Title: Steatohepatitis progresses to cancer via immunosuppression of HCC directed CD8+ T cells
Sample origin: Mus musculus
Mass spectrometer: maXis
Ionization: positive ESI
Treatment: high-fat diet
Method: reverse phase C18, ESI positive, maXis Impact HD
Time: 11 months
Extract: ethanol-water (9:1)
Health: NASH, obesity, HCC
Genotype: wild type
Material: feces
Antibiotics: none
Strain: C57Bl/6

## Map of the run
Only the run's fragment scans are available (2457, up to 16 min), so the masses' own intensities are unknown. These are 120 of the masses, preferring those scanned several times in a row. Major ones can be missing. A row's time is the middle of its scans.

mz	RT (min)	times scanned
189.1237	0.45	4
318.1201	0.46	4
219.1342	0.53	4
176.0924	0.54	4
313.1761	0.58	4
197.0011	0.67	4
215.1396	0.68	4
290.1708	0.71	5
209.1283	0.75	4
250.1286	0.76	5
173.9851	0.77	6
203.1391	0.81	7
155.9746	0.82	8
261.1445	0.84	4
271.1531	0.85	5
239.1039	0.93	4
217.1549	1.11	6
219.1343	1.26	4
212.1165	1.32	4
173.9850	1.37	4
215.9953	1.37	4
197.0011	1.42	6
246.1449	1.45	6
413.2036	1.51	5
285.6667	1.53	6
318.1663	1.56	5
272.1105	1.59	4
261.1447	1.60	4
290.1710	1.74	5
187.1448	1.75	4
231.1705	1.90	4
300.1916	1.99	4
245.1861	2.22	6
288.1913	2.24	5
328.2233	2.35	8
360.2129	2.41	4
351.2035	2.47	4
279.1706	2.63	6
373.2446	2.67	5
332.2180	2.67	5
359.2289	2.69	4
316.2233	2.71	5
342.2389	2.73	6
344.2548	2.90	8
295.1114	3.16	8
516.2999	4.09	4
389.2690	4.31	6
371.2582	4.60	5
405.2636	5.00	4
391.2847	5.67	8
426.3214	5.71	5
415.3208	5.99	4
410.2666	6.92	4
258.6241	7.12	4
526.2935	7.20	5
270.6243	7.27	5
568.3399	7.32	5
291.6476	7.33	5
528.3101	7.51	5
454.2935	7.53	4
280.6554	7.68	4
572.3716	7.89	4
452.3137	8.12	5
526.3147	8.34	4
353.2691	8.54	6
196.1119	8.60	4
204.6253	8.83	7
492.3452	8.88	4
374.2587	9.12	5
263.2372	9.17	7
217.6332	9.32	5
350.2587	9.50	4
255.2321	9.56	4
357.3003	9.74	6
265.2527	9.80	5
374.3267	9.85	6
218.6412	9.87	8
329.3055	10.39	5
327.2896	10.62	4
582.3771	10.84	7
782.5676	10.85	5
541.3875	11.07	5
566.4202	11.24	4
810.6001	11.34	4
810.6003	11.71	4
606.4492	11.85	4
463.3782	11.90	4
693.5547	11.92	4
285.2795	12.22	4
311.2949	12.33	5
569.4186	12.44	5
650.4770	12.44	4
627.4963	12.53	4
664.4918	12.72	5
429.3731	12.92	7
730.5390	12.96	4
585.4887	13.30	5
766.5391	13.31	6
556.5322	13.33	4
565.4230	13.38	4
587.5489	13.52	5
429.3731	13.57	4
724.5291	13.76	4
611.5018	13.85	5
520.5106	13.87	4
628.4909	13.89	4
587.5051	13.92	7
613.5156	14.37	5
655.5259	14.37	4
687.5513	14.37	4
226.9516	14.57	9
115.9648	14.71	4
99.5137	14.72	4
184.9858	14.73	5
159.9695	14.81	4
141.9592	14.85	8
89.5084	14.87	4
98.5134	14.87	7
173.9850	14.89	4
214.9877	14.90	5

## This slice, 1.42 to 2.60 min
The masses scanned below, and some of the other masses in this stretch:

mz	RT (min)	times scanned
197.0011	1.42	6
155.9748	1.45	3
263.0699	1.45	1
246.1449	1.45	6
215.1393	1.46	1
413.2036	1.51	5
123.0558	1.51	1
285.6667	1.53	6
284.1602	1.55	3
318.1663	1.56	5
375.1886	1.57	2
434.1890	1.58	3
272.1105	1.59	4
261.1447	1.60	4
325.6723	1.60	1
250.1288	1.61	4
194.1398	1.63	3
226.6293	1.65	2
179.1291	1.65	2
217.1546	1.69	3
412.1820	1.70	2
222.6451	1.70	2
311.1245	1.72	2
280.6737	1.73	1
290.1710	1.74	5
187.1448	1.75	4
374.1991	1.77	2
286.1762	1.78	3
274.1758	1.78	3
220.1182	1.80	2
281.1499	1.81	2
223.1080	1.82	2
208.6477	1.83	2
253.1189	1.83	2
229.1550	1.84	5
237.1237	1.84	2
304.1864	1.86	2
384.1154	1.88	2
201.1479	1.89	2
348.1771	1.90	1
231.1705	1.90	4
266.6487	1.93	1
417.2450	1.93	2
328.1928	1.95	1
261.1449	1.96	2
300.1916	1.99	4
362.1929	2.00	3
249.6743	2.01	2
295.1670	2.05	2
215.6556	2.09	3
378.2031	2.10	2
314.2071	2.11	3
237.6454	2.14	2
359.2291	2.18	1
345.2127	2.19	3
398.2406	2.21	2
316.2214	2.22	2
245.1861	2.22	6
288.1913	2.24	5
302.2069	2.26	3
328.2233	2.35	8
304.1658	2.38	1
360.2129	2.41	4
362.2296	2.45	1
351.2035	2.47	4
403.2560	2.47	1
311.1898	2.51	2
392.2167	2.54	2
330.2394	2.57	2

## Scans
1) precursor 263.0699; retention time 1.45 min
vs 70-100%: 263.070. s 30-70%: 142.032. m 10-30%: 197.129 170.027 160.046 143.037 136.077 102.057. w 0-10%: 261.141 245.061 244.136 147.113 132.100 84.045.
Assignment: Neutral losses: H2O to 245.061. Low-mass fragments fit 136.077 C8H10NO+, 84.045 C4H6NO+. Formula: undetermined. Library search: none.

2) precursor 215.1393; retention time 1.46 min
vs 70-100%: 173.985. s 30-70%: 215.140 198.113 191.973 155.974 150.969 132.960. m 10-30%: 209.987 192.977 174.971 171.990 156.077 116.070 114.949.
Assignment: Tentative composition C10H19N2O3+. A better scan would help confirm this. Much of the strong signal is not assigned to this ion.

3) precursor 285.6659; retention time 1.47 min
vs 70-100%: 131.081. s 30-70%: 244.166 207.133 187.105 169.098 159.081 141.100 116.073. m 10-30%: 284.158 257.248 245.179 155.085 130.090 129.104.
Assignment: Formula: undetermined. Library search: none.

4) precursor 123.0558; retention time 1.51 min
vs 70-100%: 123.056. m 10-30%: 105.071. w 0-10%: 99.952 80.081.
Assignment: Tentative composition C6H7N2O+. A better scan would help confirm this.

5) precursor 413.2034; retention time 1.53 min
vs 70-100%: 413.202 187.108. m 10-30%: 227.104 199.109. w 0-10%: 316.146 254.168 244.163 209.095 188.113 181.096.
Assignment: Likely formula C18H28N4O7 ([M+H]+, ion C18H29N4O7+). A better scan would help confirm this.
Chance of each structure for C18H28N4O7 [M+H]+: CC(NC(=O)C1CCCN1C(=O)C(CCC(=O)O)NC(=O)C1CCCN1)C(=O)O (in silico), p=0.15; other, p=0.85
Peaks: 187.108: C8H15N2O3+; 227.104: C10H15N2O4+; 413.202: precursor

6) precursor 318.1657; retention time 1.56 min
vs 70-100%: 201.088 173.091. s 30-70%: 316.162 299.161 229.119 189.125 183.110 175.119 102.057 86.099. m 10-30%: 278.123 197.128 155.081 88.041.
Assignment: Ion formula C13H24N3O6+; adduct and structure open. A better scan would help confirm this.

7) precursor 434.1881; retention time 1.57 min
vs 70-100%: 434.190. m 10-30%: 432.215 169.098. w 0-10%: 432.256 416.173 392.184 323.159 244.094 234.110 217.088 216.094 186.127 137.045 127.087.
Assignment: Low-mass fragments fit 169.098 C8H13N2O2+, 127.087 C6H11N2O+. Formula: undetermined. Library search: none.

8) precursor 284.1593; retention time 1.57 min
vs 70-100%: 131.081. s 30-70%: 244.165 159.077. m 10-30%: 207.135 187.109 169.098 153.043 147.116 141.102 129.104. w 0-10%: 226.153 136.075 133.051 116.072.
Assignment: Likely formula C13H21N3O4 ([M+H]+, ion C13H22N3O4+). A better scan would help confirm this.
Chance of each structure for C13H21N3O4 [M+H]+: Pro-Ala-Pro, CC(NC(=O)C1CCCN1)C(=O)N1CCCC1C(=O)O, p=0.27; other, p=0.73
Peaks: 116.072: C5H10NO2+; 131.081: C5H11N2O2+; 136.075: C8H10NO+; 141.102: C7H13N2O+; 153.043: C7H7NO3+•; 159.077: C6H11N2O3+; 169.098: C8H13N2O2+; 187.109: C8H15N2O3+ (C5H7NO lost); 207.135: C8H19N2O4+ (C5H3N lost)

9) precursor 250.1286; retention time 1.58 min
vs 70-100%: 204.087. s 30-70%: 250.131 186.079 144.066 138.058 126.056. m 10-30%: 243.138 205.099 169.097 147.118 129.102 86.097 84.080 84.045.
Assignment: Ion formula C10H20NO6+; adduct and structure open. A better scan would help confirm this.

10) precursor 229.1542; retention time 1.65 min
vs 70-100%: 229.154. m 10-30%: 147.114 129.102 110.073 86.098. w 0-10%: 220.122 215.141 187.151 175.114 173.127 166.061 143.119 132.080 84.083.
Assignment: Ion formula C11H21N2O3+; adduct and structure open. A better scan would help confirm this.

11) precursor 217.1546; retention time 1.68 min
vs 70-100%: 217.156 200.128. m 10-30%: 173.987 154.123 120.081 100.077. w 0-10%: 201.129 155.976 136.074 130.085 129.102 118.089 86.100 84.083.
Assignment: Likely formula C10H20N2O3 ([M+H]+, ion C10H21N2O3+). A better scan would help confirm this.
Chance of each structure for C10H20N2O3 [M+H]+: 2-(5-aminopentanoylamino)-3-methylbutanoic acid, CC(C)C(NC(=O)CCCCN)C(=O)O, p=0.17; other, p=0.83
Peaks: 100.077: C5H10NO+; 120.081: C8H10N+; 129.102: C6H13N2O+ (C4H8O2 lost); 154.123: C9H16NO+ (CH5NO2 lost); 200.128: C10H18NO3+ (NH3 lost); 217.156: precursor

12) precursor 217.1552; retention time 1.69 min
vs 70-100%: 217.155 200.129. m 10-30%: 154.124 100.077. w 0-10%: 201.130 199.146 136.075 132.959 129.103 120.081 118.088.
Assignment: Likely formula C10H20N2O3 ([M+H]+, ion C10H21N2O3+). A better scan would help confirm this.
Peaks: 120.081: C8H10N+; 129.103: C6H13N2O+ (C4H8O2 lost); 136.075: C8H10NO+; 154.124: C9H16NO+ (CH5NO2 lost); 200.129: C10H18NO3+ (NH3 lost); 217.155: precursor

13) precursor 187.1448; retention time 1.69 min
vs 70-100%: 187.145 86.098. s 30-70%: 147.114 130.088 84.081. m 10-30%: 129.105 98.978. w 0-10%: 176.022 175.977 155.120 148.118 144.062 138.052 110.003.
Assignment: Ion formula C9H19N2O2+; adduct and structure open. A better scan would help confirm this.

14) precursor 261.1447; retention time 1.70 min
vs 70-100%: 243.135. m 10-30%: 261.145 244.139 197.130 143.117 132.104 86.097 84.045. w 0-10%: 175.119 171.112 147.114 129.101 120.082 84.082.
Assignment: Tentatively gamma-Glutamylleucine, CC(C)CC(NC(=O)CCC(N)C(=O)O)C(=O)O or a related isomer (C11H20N2O5, [M+H]+). A better scan would help confirm this.
Chance of each structure for C11H20N2O5 [M+H]+: gamma-Glutamylleucine, CC(C)CC(NC(=O)CCC(N)C(=O)O)C(=O)O, p=0.45; gamma-Glu-Ile, CCC(C)C(NC(=O)CCC(N)C(=O)O)C(=O)O, p=0.15; 2-[[(4S)-4-amino-4-carboxybutanoyl]amino]hexanoic acid, CCCCC(NC(=O)CCC(N)C(=O)O)C(=O)O, p=0.06; other, p=0.34
Peaks: 84.045: C4H6NO+; 84.082: C5H10N+; 86.097: C5H12N+; 143.117: C7H15N2O+; 147.114: C6H15N2O2+; 197.130: C10H17N2O2+ (CH2O2 + H2O lost); 243.135: C11H19N2O4+ (H2O lost); 261.145: precursor

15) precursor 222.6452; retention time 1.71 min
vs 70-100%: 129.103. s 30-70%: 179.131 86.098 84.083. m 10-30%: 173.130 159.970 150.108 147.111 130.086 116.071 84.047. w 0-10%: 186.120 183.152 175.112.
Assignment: Formula: undetermined. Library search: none.

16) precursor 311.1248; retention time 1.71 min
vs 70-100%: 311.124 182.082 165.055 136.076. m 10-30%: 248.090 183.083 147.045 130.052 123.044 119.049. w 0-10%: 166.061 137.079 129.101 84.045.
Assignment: [M+H]+ of C14H18N2O6, probably Glutamyltyrosine, NC(CCC(=O)NC(Cc1ccc(O)cc1)C(=O)O)C(=O)O. Class: Carboxylic acids and derivatives.
Chance of each structure for C14H18N2O6 [M+H]+: Glutamyltyrosine, NC(CCC(=O)NC(Cc1ccc(O)cc1)C(=O)O)C(=O)O, p=0.85; other, p=0.15
Peaks: 84.045: C4H6NO+; 119.049: C8H7O+; 123.044: C7H7O2+; 130.052: C8H6N2+•; 136.076: C8H10NO+ tyrosine immonium; 147.045: C9H7O2+; 165.055: C9H9O3+; 182.082: C9H12NO3+; 311.124: precursor

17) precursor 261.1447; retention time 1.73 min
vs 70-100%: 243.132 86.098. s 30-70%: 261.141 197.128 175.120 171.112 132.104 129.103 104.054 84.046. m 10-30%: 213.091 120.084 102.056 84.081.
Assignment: Ion formula C11H21N2O5+; adduct and structure open. A better scan would help confirm this.

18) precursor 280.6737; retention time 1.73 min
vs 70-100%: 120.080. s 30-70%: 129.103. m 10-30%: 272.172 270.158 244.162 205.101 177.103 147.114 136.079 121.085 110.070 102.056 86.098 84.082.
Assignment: Formula: undetermined. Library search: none.

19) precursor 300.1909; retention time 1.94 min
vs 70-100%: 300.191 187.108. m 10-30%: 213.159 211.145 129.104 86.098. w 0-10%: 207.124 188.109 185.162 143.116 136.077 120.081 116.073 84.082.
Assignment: Tentatively Ala-Pro-Ile, CCC(C)C(NC(=O)C1CCCN1C(=O)C(C)N)C(=O)O or a related isomer (C14H25N3O4, [M+H]+). A better scan would help confirm this.
Chance of each structure for C14H25N3O4 [M+H]+: Ala-Pro-Ile, CCC(C)C(NC(=O)C1CCCN1C(=O)C(C)N)C(=O)O, p=0.32; Ala-Pro-Leu, CC(C)CC(NC(=O)C1CCCN1C(=O)C(C)N)C(=O)O, p=0.15; other, p=0.53
Peaks: 84.082: C5H10N+; 86.098: C5H12N+; 120.081: C8H10N+; 187.108: C8H15N2O3+; 211.145: C11H19N2O2+ (C3H7NO2 lost); 300.191: precursor

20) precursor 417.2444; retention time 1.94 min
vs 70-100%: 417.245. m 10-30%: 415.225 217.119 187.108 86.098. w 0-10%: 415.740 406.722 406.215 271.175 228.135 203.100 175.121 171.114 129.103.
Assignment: Tentative composition C17H33N6O6+. A better scan would help confirm this.

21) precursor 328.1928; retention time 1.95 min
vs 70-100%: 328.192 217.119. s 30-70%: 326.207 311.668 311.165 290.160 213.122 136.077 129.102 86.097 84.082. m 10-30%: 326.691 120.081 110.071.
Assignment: Low-mass fragments fit 120.081 C8H10N+, 110.071 C5H8N3+. Formula: undetermined. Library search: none.

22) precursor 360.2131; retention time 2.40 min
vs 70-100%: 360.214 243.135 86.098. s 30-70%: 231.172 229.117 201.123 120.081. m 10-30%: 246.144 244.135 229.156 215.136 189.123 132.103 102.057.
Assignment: Likely formula C16H29N3O6 ([M+H]+, ion C16H30N3O6+).

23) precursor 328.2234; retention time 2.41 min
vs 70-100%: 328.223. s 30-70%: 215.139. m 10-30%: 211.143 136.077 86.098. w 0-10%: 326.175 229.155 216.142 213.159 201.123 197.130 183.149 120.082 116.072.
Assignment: Likely formula C16H29N3O4 ([M+H]+, ion C16H30N3O4+). A better scan would help confirm this.
Peaks: 120.082: C8H10N+; 183.149: C10H19N2O+; 197.130: C10H17N2O2+; 215.139: C10H19N2O3+; 229.155: C11H21N2O3+ (C5H9NO lost); 328.223: precursor

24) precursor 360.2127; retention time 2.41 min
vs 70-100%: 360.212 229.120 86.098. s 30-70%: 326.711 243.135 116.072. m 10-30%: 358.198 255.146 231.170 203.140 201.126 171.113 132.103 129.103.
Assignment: Neutral losses: C5H7NO3 to 231.170. Low-mass fragments fit 132.103 C6H14NO2+, 129.103 C6H13N2O+, 116.072 C5H10NO2+. Formula: undetermined. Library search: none.

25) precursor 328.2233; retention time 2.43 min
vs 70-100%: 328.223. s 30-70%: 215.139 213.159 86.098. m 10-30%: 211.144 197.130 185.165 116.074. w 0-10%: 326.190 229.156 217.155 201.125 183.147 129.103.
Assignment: Likely formula C16H29N3O4 ([M+H]+, ion C16H30N3O4+). A better scan would help confirm this.
Peaks: 86.098: C5H12N+; 129.103: C6H13N2O+; 185.165: C10H21N2O+; 197.130: C10H17N2O2+; 201.125: C9H17N2O3+; 215.139: C10H19N2O3+; 217.155: C10H21N2O3+; 229.156: C11H21N2O3+ (C5H9NO lost); 328.223: precursor

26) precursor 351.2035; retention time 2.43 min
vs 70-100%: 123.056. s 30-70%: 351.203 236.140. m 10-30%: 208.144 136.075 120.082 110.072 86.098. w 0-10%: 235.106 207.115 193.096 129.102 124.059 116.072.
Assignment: Tentative composition C17H27N4O4+.
Peaks: 110.072: C5H8N3+; 116.072: C5H10NO2+; 120.082: C8H10N+; 123.056: C6H7N2O+; 129.102: C6H13N2O+; 236.140: C12H18N3O2+; 351.203: precursor

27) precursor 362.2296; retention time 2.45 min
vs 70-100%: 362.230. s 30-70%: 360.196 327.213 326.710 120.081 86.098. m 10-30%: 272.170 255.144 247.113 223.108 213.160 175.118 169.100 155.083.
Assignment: Low-mass fragments fit 120.081 C8H10N+. Formula: undetermined. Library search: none.

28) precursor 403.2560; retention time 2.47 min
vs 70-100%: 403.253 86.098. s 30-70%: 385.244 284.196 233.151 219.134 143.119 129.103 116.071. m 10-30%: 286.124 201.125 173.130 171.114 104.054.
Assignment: Low-mass fragments fit 143.119 C7H15N2O+, 116.071 C5H10NO2+. Formula: undetermined. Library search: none.

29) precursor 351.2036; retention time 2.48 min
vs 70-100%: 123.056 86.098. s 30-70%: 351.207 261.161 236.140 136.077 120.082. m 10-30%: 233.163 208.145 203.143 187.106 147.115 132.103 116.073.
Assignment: Low-mass fragments fit 123.056 C6H7N2O+. Formula: undetermined. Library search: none.

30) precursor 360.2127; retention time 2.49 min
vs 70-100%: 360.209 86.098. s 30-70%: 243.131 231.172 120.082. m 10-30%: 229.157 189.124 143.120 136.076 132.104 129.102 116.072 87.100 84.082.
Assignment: Low-mass fragments fit 136.076 C8H10NO+, 116.072 C5H10NO2+. Formula: undetermined. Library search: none.

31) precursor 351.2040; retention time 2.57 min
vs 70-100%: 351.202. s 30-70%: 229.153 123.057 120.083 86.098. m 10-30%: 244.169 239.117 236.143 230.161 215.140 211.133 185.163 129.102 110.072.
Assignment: Tentative composition C17H27N4O4+. A better scan would help confirm this.

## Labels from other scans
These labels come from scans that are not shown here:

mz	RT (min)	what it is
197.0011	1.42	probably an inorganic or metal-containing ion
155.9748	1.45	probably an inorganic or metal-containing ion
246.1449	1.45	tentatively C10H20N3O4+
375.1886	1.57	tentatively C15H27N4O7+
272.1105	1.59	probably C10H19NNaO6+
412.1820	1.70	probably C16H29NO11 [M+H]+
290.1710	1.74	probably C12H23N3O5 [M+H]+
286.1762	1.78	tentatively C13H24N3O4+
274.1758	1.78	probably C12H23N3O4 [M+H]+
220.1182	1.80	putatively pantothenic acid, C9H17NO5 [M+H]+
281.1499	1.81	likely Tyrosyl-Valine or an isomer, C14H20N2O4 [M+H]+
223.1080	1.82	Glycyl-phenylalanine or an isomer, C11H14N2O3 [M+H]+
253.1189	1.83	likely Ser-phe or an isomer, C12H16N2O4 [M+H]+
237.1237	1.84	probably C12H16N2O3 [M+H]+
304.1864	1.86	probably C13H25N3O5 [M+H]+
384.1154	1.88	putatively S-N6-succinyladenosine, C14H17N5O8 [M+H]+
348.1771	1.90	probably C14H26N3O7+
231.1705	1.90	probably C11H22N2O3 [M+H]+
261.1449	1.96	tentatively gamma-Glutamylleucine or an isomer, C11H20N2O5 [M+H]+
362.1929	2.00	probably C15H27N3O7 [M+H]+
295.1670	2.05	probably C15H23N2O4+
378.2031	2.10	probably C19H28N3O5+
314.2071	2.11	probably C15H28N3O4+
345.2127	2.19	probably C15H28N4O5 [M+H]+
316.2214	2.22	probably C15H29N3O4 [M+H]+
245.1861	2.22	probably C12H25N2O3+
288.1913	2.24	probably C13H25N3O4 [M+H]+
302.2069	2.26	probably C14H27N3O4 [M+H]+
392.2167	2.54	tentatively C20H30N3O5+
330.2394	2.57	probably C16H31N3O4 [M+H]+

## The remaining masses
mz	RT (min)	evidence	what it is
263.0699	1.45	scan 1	not assigned
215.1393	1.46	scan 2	tentatively C10H19N2O3+ (the spectrum may be mixed)
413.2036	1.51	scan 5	probably C18H28N4O7 [M+H]+
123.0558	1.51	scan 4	tentatively C6H7N2O+
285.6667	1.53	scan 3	not assigned
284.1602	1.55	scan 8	probably C13H21N3O4 [M+H]+
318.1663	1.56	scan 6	probably C13H24N3O6+
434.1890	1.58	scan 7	not assigned
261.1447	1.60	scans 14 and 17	tentatively gamma-Glutamylleucine or an isomer, C11H20N2O5 [M+H]+
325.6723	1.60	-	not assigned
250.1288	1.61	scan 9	probably C10H20NO6+
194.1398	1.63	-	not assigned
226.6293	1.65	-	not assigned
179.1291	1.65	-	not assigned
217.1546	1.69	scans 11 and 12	probably C10H20N2O3 [M+H]+
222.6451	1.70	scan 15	not assigned
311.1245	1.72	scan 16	likely Glutamyltyrosine, C14H18N2O6 [M+H]+
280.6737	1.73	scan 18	not assigned
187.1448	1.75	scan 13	probably C9H19N2O2+
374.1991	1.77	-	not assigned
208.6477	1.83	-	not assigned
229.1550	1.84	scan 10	probably C11H21N2O3+
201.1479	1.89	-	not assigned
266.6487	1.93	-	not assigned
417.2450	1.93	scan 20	tentatively C17H33N6O6+
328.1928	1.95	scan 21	not assigned
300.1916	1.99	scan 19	tentatively Ala-Pro-Ile or an isomer, C14H25N3O4 [M+H]+
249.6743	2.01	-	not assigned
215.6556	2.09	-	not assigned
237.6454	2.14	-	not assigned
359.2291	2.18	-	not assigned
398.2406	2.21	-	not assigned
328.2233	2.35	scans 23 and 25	probably C16H29N3O4 [M+H]+
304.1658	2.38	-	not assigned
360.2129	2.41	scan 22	probably C16H29N3O6 [M+H]+
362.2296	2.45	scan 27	not assigned
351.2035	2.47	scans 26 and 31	tentatively C17H27N4O4+
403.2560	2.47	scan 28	not assigned
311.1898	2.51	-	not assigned